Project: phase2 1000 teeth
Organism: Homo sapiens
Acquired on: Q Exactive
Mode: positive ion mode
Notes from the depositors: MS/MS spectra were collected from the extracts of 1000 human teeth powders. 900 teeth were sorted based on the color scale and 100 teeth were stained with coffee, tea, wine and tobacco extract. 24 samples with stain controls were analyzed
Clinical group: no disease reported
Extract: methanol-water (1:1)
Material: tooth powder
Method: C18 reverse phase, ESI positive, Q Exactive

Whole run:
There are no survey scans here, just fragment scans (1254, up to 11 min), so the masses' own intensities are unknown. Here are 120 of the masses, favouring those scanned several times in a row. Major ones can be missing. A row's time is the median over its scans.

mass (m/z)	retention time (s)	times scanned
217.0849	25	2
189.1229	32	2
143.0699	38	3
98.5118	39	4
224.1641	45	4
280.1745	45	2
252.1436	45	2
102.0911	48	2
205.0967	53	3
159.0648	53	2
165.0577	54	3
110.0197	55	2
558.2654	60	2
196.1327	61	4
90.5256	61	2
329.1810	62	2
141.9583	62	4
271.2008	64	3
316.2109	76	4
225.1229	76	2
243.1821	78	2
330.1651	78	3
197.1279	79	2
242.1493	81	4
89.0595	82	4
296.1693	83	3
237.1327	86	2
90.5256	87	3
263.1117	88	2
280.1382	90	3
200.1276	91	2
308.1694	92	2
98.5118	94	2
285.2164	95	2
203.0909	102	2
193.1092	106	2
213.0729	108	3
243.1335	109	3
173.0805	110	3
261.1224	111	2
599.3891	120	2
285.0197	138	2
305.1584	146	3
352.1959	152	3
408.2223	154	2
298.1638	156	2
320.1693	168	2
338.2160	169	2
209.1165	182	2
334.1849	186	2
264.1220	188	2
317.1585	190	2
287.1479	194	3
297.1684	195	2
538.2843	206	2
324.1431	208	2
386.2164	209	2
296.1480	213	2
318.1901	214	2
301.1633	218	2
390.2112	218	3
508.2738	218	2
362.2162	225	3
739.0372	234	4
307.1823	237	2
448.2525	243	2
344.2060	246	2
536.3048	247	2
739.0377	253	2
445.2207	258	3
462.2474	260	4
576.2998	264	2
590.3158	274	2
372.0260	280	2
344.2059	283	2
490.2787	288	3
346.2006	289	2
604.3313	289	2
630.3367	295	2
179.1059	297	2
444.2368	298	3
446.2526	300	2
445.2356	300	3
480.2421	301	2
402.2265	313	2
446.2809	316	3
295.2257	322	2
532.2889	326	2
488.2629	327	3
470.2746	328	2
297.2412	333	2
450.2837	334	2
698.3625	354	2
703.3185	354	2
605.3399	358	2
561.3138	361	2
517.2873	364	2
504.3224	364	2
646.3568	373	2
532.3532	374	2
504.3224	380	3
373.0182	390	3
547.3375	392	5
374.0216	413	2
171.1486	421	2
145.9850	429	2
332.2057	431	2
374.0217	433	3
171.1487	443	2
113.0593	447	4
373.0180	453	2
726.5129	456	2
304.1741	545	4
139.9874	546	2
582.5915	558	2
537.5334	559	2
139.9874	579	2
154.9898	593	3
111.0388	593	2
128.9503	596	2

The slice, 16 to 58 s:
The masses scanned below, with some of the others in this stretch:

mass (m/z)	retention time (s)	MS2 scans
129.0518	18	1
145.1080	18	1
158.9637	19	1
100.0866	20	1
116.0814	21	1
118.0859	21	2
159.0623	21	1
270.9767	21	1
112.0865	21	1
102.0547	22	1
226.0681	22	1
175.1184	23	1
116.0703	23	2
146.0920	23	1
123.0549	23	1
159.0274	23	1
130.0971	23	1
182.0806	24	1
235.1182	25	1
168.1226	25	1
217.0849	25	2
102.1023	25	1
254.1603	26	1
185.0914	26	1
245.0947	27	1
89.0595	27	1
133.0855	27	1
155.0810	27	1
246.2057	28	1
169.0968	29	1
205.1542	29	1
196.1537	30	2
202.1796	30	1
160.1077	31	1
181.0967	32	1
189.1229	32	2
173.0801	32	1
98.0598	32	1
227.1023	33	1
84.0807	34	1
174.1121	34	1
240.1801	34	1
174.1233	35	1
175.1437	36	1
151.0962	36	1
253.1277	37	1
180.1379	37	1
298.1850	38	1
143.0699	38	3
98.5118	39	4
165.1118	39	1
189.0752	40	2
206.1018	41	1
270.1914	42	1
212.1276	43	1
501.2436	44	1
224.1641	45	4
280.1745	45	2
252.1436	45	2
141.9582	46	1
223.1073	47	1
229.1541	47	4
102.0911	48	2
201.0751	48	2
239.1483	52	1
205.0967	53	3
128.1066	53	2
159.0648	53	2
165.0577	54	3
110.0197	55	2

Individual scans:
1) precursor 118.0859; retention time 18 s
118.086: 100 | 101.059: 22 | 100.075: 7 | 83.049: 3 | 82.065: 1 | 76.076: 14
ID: Composition C5H12NO2+; not identified further. (p = 1.00).
Peak formulas, by exact mass: 118.086 = C5H12NO2+ (precursor) | 101.059 = C5H9O2+ | 100.075 = C5H10NO+ | 83.049 = C5H7O+ | 82.065 = C5H8N+ | 76.076 = C3H10NO+

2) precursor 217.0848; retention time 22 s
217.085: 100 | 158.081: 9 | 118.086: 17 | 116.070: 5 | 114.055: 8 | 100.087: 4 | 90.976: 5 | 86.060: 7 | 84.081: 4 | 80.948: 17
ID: Low-mass fragments fit 100.087 C4H10N3+, 86.060 C4H8NO+, 84.081 C5H10N+. Commonly read as 84.081 (lysine or pipecolate immonium), though other structures fit. No formula scored well. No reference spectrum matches.

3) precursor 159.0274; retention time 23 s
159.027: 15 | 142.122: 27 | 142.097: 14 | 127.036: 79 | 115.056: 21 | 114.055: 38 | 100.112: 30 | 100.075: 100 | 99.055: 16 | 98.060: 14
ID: Ion formula probably C5H4N4NaO+. Another ion of the same compound would help confirm this. Much of the strong signal is not assigned to this ion.

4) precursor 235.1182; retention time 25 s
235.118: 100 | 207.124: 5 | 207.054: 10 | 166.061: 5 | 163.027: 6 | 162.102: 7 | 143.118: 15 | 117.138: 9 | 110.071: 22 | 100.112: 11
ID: Tentatively Cyclo(his-pro), O=C1C(Cc2cnc[nH]2)N=C(O)C2CCCN12 (C11H14N4O2, [M+H]+).

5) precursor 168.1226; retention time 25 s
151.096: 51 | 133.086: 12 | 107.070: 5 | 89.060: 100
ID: Likely Triethylene glycol, OCCOCCOCCO (C6H14O4, [M+NH4]+). (p = 0.81).
Peak formulas, by exact mass: 151.096 = C6H15O4+ | 133.086 = C6H13O3+ | 107.070 = C4H11O3+ | 89.060 = C4H9O2+
Chance of each structure for C6H14O4 [M+NH4]+: Triethylene glycol, OCCOCCOCCO, p=0.81 | something else, p=0.19

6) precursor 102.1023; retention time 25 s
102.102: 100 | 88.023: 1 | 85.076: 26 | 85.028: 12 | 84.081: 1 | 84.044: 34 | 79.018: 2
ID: C4H12N3+; most likely C4H11N3 as [M+H]+. No structure assigned.

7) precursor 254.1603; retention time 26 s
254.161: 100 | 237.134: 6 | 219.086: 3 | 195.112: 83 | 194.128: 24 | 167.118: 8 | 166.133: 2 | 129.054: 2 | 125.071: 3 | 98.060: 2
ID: Tentatively Verpacamide A, NC(N)=NCCCC1NC(=O)C2CCCN2C1=O or a related isomer (C11H19N5O2, [M+H]+). (p = 0.60). Class: Carboxylic acids and derivatives.
Peak formulas, by exact mass: 254.161 = C11H20N5O2+ (precursor) | 237.134 = C11H17N4O2+ | 195.112 = C10H15N2O2+ | 194.128 = C10H16N3O+ | 167.118 = C9H15N2O+

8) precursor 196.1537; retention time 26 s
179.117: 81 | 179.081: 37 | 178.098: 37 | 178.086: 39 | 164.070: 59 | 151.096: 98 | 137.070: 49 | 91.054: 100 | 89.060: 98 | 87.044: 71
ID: Ion formula probably C8H22NO4+. Another ion of the same compound would help confirm this.

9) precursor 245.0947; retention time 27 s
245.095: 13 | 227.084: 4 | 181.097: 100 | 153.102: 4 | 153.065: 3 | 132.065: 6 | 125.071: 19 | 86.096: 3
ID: Tentatively Cyclo(L-Pro-OMet), C[S+]([O-])CCC1NC(=O)C2CCCN2C1=O or a related isomer (C10H16N2O3S, [M+H]+). (p = 0.61).
Peak formulas, by exact mass: 245.095 = C10H17N2O3S+ (precursor) | 227.084 = C10H15N2O2S+ | 181.097 = C9H13N2O2+ | 153.102 = C8H13N2O+ | 132.065 = C5H10NO3+ | 125.071 = C6H9N2O+

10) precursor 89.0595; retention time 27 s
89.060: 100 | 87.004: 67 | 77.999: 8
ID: Ion formula probably C4H9O2+. Possibly formed in the source.

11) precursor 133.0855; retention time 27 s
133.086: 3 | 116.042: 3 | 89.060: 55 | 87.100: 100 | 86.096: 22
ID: Low-mass fragments fit 89.060 C4H9O2+. Commonly read as 89.060 (polyethylene glycol unit), though other structures fit. No formula scored well. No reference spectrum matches.

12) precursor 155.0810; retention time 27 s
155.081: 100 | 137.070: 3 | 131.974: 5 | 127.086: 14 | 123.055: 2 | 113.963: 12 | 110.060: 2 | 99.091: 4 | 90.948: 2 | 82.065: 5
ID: C7H11N2O2+; most likely C7H10N2O2 as [M+H]+. No structure assigned. (p = 0.74).
Peak formulas, by exact mass: 155.081 = C7H11N2O2+ (precursor) | 137.070 = C7H9N2O+ | 127.086 = C6H11N2O+ | 123.055 = C6H7N2O+ | 110.060 = C6H8NO+ | 99.091 = C5H11N2+ | 82.065 = C5H8N+
Chance of each structure for C7H10N2O2 [M+H]+: Cyclo-prolylglycine, O=C1NCC(=O)N2CCCC12, p=0.49 | something else, p=0.51

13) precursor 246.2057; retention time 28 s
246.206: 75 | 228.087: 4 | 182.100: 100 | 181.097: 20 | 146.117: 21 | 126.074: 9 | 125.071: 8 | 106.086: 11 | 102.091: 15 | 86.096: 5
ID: Composition C13H28NO3+; not identified further. A better scan would help confirm this.

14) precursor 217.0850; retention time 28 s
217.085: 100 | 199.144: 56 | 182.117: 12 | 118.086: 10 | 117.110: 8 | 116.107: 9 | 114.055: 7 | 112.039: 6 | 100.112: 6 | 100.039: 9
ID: Ion formula probably C13H13O3+. The call may need more than this one scan.

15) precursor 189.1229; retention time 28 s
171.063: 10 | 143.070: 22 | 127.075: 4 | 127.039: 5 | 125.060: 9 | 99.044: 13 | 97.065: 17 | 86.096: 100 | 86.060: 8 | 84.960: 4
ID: C8H17N2O3+; most likely C8H16N2O3 as [M+H]+. No structure assigned. (p = 1.00).
Peak formulas, by exact mass: 143.070 = C7H11O3+ | 127.075 = C7H11O2+ | 125.060 = C7H9O2+ | 99.044 = C5H7O2+ | 97.065 = C6H9O+ | 86.096 = C5H12N+ | 86.060 = C4H8NO+
Chance of each structure for C8H16N2O3 [M+H]+: Gly-Leu, CC(C)CC(NC(=O)CN)C(=O)O, p=0.16 | Gly-Ile, CCC(C)C(NC(=O)CN)C(=O)O, p=0.05 | something else, p=0.79

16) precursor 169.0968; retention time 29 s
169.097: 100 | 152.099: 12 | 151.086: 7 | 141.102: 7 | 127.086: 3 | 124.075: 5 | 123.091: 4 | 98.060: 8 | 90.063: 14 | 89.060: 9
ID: C8H13N2O2+; most likely C8H12N2O2 as [M+H]+. No structure assigned. (p = 0.83).
Peak formulas, by exact mass: 169.097 = C8H13N2O2+ (precursor) | 151.086 = C8H11N2O+ | 141.102 = C7H13N2O+ | 127.086 = C6H11N2O+ | 124.075 = C7H10NO+ | 123.091 = C7H11N2+ | 98.060 = C5H8NO+
Chance of each structure for C8H12N2O2 [M+H]+: Cyclo(-Ala-Pro), CC1N=C(O)C2CCCN2C1=O, p=0.19 | something else, p=0.81

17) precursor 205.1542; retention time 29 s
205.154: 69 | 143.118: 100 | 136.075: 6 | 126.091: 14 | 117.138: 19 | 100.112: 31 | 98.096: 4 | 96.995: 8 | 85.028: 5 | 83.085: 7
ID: Composition C9H21N2O3+; not identified further. (p = 1.00).
Peak formulas, by exact mass: 205.154 = C9H21N2O3+ (precursor) | 143.118 = C7H15N2O+ | 126.091 = C7H12NO+ | 117.138 = C6H17N2+ | 100.112 = C6H14N+ | 98.096 = C6H12N+ | 85.028 = C4H5O2+ | 83.085 = C6H11+

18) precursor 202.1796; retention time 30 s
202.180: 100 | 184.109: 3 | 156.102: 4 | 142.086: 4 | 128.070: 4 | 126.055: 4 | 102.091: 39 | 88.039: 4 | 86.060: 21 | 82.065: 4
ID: Tentatively 4-Hydroxy-1-(2-hydroxyethyl)-2,2,6,6-tetramethylpiperidine, CC1(C)CC(O)CC(C)(C)N1CCO (C11H23NO2, [M+H]+). (p = 0.50).
Peak formulas, by exact mass: 202.180 = C11H24NO2+ (precursor) | 102.091 = C5H12NO+ | 88.039 = C3H6NO2+ | 86.060 = C4H8NO+ | 82.065 = C5H8N+
Chance of each structure for C11H23NO2 [M+H]+: 4-Hydroxy-1-(2-hydroxyethyl)-2,2,6,6-tetramethylpiperidine, CC1(C)CC(O)CC(C)(C)N1CCO, p=0.50 | something else, p=0.50

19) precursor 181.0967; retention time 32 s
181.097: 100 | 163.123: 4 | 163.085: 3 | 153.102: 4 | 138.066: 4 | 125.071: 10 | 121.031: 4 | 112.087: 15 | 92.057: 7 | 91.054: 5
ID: Composition C9H13N2O2+; not identified further.

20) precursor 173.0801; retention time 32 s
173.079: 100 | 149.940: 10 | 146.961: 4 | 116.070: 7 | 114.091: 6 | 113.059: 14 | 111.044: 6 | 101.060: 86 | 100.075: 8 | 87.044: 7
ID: Mass differences fit C2H4O2 to 113.059. Tentative formulas, best first: C8H13O4+ 0.88. Top candidate: [M+H]+ of C8H12O4. Assuming C8H13O4+: fragment formulas: 113.059 C6H9O2+, 111.044 C6H7O2+, 101.060 C5H9O2+, 87.044 C4H7O2+. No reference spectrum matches.

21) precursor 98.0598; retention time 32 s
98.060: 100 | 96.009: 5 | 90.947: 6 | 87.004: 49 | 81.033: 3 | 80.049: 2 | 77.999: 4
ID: Composition C5H8NO+; not identified further.

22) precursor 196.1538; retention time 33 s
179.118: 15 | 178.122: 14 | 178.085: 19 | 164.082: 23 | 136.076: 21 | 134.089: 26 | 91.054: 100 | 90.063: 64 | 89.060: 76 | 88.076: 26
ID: Ion formula probably C8H22NO4+. (p = 0.63).
Peak formulas, by exact mass: 91.054 = C7H7+ | 89.060 = C4H9O2+ | 88.076 = C4H10NO+

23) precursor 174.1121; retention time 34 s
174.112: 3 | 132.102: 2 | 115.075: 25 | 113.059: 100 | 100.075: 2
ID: Composition C8H16NO3+; not identified further. (p = 1.00).
Peak formulas, by exact mass: 174.112 = C8H16NO3+ (precursor) | 115.075 = C6H11O2+ | 113.059 = C6H9O2+

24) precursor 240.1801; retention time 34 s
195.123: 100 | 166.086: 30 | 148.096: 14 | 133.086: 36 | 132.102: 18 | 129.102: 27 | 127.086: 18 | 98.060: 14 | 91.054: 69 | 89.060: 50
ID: C10H26NO5+; most likely C10H22O5 as [M+NH4]+. No structure assigned. A better scan would help confirm this. (p = 0.88).
Peak formulas, by exact mass: 195.123 = C8H19O5+ | 91.054 = C7H7+ | 89.060 = C4H9O2+
Chance of each structure for C10H22O5 [M+NH4]+: 3,6,9,12-Tetraoxatetradecan-1-ol, CCOCCOCCOCCOCCO, p=0.39 | something else, p=0.61

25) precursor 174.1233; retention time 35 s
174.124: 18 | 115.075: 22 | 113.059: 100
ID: C7H16N3O2+; most likely C7H15N3O2 as [M+H]+. No structure assigned. (p = 0.82).
Peak formulas, by exact mass: 174.124 = C7H16N3O2+ (precursor) | 115.075 = C6H11O2+ | 113.059 = C6H9O2+

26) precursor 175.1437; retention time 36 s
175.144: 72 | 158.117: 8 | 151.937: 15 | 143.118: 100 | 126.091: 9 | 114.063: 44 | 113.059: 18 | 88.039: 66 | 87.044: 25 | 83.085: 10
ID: C8H19N2O2+; most likely C8H18N2O2 as [M+H]+. No structure assigned. (p = 0.94). Class: Carboxylic acids and derivatives.
Peak formulas, by exact mass: 175.144 = C8H19N2O2+ (precursor) | 158.117 = C8H16NO2+ | 143.118 = C7H15N2O+ | 126.091 = C7H12NO+ | 88.039 = C3H6NO2+ | 87.044 = C4H7O2+ | 83.085 = C6H11+
Chance of each structure for C8H18N2O2 [M+H]+: methyl N-(6-aminohexyl)carbamate, COC(=O)NCCCCCCN, p=0.36 | something else, p=0.64

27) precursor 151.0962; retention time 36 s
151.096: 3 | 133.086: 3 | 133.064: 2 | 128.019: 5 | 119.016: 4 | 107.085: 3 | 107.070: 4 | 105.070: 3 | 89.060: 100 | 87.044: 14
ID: Likely Triethylene glycol, OCCOCCOCCO (C6H14O4, [M+H]+). (p = 0.78).
Peak formulas, by exact mass: 151.096 = C6H15O4+ (precursor) | 89.060 = C4H9O2+ | 87.044 = C4H7O2+
Chance of each structure for C6H14O4 [M+H]+: Triethylene glycol, OCCOCCOCCO, p=0.78 | something else, p=0.22

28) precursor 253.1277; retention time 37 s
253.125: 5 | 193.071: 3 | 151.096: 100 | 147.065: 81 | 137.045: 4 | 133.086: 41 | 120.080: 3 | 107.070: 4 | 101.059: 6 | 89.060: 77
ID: C10H21O7+; most likely C10H20O7 as [M+H]+. No structure assigned. (p = 0.97).
Peak formulas, by exact mass: 253.125 = C10H21O7+ (precursor) | 151.096 = C6H15O4+ | 147.065 = C6H11O4+ | 133.086 = C6H13O3+ | 107.070 = C4H11O3+ | 101.059 = C5H9O2+ | 89.060 = C4H9O2+

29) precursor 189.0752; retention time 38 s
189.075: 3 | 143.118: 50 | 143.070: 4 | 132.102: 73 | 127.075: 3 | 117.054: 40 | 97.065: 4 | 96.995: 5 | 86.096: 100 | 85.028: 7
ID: Low-mass fragments fit 117.054 C5H9O3+, 85.028 C4H5O2+. No formula scored well. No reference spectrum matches.

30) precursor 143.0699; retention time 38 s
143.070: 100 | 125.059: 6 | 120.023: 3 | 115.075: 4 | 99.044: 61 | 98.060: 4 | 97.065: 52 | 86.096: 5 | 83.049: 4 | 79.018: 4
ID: Composition C7H11O3+; not identified further. (p = 0.99).
Peak formulas, by exact mass: 143.070 = C7H11O3+ (precursor) | 125.059 = C7H9O2+ | 115.075 = C6H11O2+ | 99.044 = C5H7O2+ | 97.065 = C6H9O+ | 83.049 = C5H7O+ | 79.018 = C5H3O+

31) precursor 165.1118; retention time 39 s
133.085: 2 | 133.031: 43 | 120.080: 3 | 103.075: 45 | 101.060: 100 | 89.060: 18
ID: C7H17O4+; most likely C7H16O4 as [M+H]+. No structure assigned. (p = 0.99).
Peak formulas, by exact mass: 103.075 = C5H11O2+ | 101.060 = C5H9O2+ | 89.060 = C4H9O2+
Chance of each structure for C7H16O4 [M+H]+: 1,2,2,3-tetramethoxypropane, COCC(COC)(OC)OC, p=0.10 | 2,3,4-trimethoxybutan-1-ol, COCC(OC)C(CO)OC, p=0.06 | something else, p=0.84

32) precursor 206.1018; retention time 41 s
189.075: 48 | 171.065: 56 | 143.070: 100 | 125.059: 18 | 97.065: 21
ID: C8H16NO5+; most likely C8H12O5 as [M+NH4]+. No structure assigned. (p = 0.96).
Peak formulas, by exact mass: 189.075 = C8H13O5+ | 171.065 = C8H11O4+ | 143.070 = C7H11O3+ | 125.059 = C7H9O2+ | 97.065 = C6H9O+

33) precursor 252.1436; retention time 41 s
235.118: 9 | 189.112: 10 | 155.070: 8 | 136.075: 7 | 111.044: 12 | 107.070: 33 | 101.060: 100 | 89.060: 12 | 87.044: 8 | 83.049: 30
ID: Composition C10H22NO6+; not identified further. (p = 1.00).
Peak formulas, by exact mass: 235.118 = C10H19O6+ | 189.112 = C9H17O4+ | 155.070 = C8H11O3+ | 111.044 = C6H7O2+ | 107.070 = C4H11O3+ | 101.060 = C5H9O2+ | 89.060 = C4H9O2+ | 87.044 = C4H7O2+ | 83.049 = C5H7O+

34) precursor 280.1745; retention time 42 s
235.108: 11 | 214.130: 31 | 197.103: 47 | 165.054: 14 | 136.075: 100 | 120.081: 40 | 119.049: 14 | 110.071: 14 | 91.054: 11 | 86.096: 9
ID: Ion formula probably C12H26NO6+. A better scan would help confirm this. (p = 0.75).
Peak formulas, by exact mass: 119.049 = C8H7O+ | 91.054 = C7H7+

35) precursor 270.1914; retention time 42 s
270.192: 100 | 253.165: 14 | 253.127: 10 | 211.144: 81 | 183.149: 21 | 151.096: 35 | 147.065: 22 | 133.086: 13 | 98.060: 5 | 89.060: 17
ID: C12H24N5O2+; most likely C12H23N5O2 as [M+H]+. No structure assigned. (p = 0.99). Class: Carboxylic acids and derivatives.
Peak formulas, by exact mass: 270.192 = C12H24N5O2+ (precursor) | 253.165 = C12H21N4O2+ | 211.144 = C11H19N2O2+ | 183.149 = C10H19N2O+ | 98.060 = C5H8NO+
Chance of each structure for C12H23N5O2 [M+H]+: cyclo(L-Leu-Arg), CC(C)CC1NC(=O)C(CCCNC(=N)N)NC1=O, p=0.45 | CCC(C)C1NC(=O)C(CCCNC(=N)N)NC1=O (in silico), p=0.07 | something else, p=0.48

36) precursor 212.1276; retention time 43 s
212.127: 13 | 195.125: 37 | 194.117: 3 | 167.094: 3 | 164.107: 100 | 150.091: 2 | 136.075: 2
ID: C11H18NO3+; most likely C11H17NO3 as [M+H]+. No structure assigned. (p = 0.94).
Peak formulas, by exact mass: 212.127 = C11H18NO3+ (precursor) | 195.125 = C11H17NO2+• | 164.107 = C10H14NO+
Chance of each structure for C11H17NO3 [M+H]+: N,N-bis(2-hydroxyethyl)-4-methylbenzeneamine oxide, Cc1ccc([N+]([O-])(CCO)CCO)cc1, p=0.23 | 5-[bis(2-hydroxyethyl)amino]-2-methylphenol, Cc1ccc(N(CCO)CCO)cc1O, p=0.05 | 2-[N-(2-hydroxyethyl)-3-methoxyanilino]ethanol, COc1cccc(N(CCO)CCO)c1, p=0.03 | something else, p=0.69

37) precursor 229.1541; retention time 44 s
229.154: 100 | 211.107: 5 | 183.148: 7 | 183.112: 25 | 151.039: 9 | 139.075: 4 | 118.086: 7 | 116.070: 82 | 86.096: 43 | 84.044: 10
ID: C11H21N2O3+; most likely C11H20N2O3 as [M+H]+. No structure assigned. (p = 0.94).
Peak formulas, by exact mass: 229.154 = C11H21N2O3+ (precursor) | 183.148 = C10H19N2O+ | 183.112 = C9H15N2O2+ | 139.075 = C8H11O2+ | 118.086 = C5H12NO2+ | 116.070 = C5H10NO2+ | 86.096 = C5H12N+ | 84.044 = C4H6NO+
Chance of each structure for C11H20N2O3 [M+H]+: Leucylproline, CC(C)CC(N)C(=O)N1CCCC1C(=O)O, p=0.05 | Pro-ile, CCC(C)C(NC(=O)C1CCCN1)C(=O)O, p=0.04 | H-Ile-Pro-OH, CCC(C)C(N)C(=O)N1CCCC1C(=O)O, p=0.04 | something else, p=0.87

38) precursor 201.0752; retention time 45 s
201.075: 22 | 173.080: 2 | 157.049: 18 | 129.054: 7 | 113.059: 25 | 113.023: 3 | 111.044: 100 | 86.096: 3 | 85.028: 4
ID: Composition C9H13O5+; not identified further. (p = 1.00).
Peak formulas, by exact mass: 201.075 = C9H13O5+ (precursor) | 157.049 = C7H9O4+ | 129.054 = C6H9O3+ | 113.059 = C6H9O2+ | 111.044 = C6H7O2+

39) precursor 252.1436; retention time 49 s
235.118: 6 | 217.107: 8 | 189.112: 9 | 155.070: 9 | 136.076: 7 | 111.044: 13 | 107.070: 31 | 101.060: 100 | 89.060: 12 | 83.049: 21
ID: Composition C10H22NO6+; not identified further. (p = 1.00).
Peak formulas, by exact mass: 235.118 = C10H19O6+ | 217.107 = C10H17O5+ | 189.112 = C9H17O4+ | 155.070 = C8H11O3+ | 111.044 = C6H7O2+ | 107.070 = C4H11O3+ | 101.060 = C5H9O2+ | 89.060 = C4H9O2+ | 83.049 = C5H7O+

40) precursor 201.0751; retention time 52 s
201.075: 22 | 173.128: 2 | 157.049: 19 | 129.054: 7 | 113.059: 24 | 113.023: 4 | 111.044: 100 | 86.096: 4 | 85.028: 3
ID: Composition C9H13O5+; not identified further. (p = 1.00).
Peak formulas, by exact mass: 201.075 = C9H13O5+ (precursor) | 157.049 = C7H9O4+ | 129.054 = C6H9O3+ | 113.059 = C6H9O2+ | 111.044 = C6H7O2+

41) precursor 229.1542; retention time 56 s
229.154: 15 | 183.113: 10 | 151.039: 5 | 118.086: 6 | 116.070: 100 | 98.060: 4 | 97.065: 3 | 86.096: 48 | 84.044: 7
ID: C11H21N2O3+; most likely C11H20N2O3 as [M+H]+. No structure assigned. (p = 0.97).
Peak formulas, by exact mass: 229.154 = C11H21N2O3+ (precursor) | 183.113 = C9H15N2O2+ | 118.086 = C5H12NO2+ | 116.070 = C5H10NO2+ | 98.060 = C5H8NO+ | 86.096 = C5H12N+ | 84.044 = C4H6NO+
Chance of each structure for C11H20N2O3 [M+H]+: H-Ile-Pro-OH, CCC(C)C(N)C(=O)N1CCCC1C(=O)O, p=0.18 | Leucylproline, CC(C)CC(N)C(=O)N1CCCC1C(=O)O, p=0.14 | something else, p=0.68

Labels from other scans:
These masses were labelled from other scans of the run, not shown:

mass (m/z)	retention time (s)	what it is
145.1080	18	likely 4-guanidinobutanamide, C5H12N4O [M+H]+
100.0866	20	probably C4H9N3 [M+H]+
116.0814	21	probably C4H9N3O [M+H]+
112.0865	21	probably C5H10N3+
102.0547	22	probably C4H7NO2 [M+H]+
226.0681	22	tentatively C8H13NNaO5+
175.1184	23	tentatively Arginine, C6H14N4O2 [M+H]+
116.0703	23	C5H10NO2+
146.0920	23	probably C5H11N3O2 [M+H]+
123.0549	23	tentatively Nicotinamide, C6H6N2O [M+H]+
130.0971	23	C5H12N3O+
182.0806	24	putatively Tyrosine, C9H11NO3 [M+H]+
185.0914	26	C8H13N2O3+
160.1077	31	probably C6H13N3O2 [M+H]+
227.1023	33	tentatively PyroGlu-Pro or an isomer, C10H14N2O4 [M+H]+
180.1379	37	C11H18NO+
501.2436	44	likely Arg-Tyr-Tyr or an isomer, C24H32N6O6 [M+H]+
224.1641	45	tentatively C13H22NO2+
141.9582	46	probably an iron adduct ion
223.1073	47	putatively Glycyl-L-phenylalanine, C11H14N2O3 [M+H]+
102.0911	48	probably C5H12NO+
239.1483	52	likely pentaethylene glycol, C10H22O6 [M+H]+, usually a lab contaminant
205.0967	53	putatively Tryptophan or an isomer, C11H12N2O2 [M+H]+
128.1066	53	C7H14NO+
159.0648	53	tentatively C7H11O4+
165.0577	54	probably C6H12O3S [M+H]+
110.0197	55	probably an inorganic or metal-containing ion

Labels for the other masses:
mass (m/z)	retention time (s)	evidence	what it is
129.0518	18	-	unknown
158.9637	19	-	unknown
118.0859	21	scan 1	C5H12NO2+
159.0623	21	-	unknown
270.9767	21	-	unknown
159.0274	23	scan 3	tentatively C5H4N4NaO+ (the spectrum may be mixed)
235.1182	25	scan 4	tentatively Cyclo(his-pro), C11H14N4O2 [M+H]+
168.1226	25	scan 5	likely Triethylene glycol, C6H14O4 [M+NH4]+, usually a lab contaminant
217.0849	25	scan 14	tentatively C13H13O3+
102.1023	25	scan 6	probably C4H11N3 [M+H]+
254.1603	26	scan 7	tentatively Verpacamide A or an isomer, C11H19N5O2 [M+H]+
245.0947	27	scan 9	tentatively Cyclo(L-Pro-OMet) or an isomer, C10H16N2O3S [M+H]+
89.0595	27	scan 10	tentatively C4H9O2+
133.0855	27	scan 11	unknown
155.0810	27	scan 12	probably C7H10N2O2 [M+H]+
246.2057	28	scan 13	probably C13H28NO3+
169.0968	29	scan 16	probably C8H12N2O2 [M+H]+
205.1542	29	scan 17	C9H21N2O3+
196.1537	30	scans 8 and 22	tentatively C8H22NO4+
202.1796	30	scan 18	tentatively 4-Hydroxy-1-(2-hydroxyethyl)-2,2,6,6-tetramethylpiperidine, C11H23NO2 [M+H]+, usually a lab contaminant
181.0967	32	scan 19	probably C9H13N2O2+
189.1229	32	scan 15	probably C8H16N2O3 [M+H]+
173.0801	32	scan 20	unknown
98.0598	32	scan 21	probably C5H8NO+
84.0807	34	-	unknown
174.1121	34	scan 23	C8H16NO3+
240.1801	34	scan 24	probably C10H22O5 [M+NH4]+
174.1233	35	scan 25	probably C7H15N3O2 [M+H]+
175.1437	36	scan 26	probably C8H18N2O2 [M+H]+
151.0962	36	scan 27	likely Triethylene glycol, C6H14O4 [M+H]+, usually a lab contaminant
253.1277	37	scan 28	probably C10H20O7 [M+H]+
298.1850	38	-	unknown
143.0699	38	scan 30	C7H11O3+
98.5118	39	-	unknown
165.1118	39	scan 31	probably C7H16O4 [M+H]+
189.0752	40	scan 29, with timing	probably [M+H]+ of the molecule that gives 206.1018 (C8H12O5)
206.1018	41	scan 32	probably C8H12O5 [M+NH4]+
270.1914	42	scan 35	probably C12H23N5O2 [M+H]+
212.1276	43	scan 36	probably C11H17NO3 [M+H]+
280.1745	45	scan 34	tentatively C12H26NO6+
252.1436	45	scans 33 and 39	C10H22NO6+
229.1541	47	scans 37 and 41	probably C11H20N2O3 [M+H]+
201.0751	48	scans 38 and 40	C9H13O5+

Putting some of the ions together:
- At 41 s, 2 masses probably come from one molecule, C8H12O5: 206.1018 [M+NH4]+ and 189.0752 [M+H]+.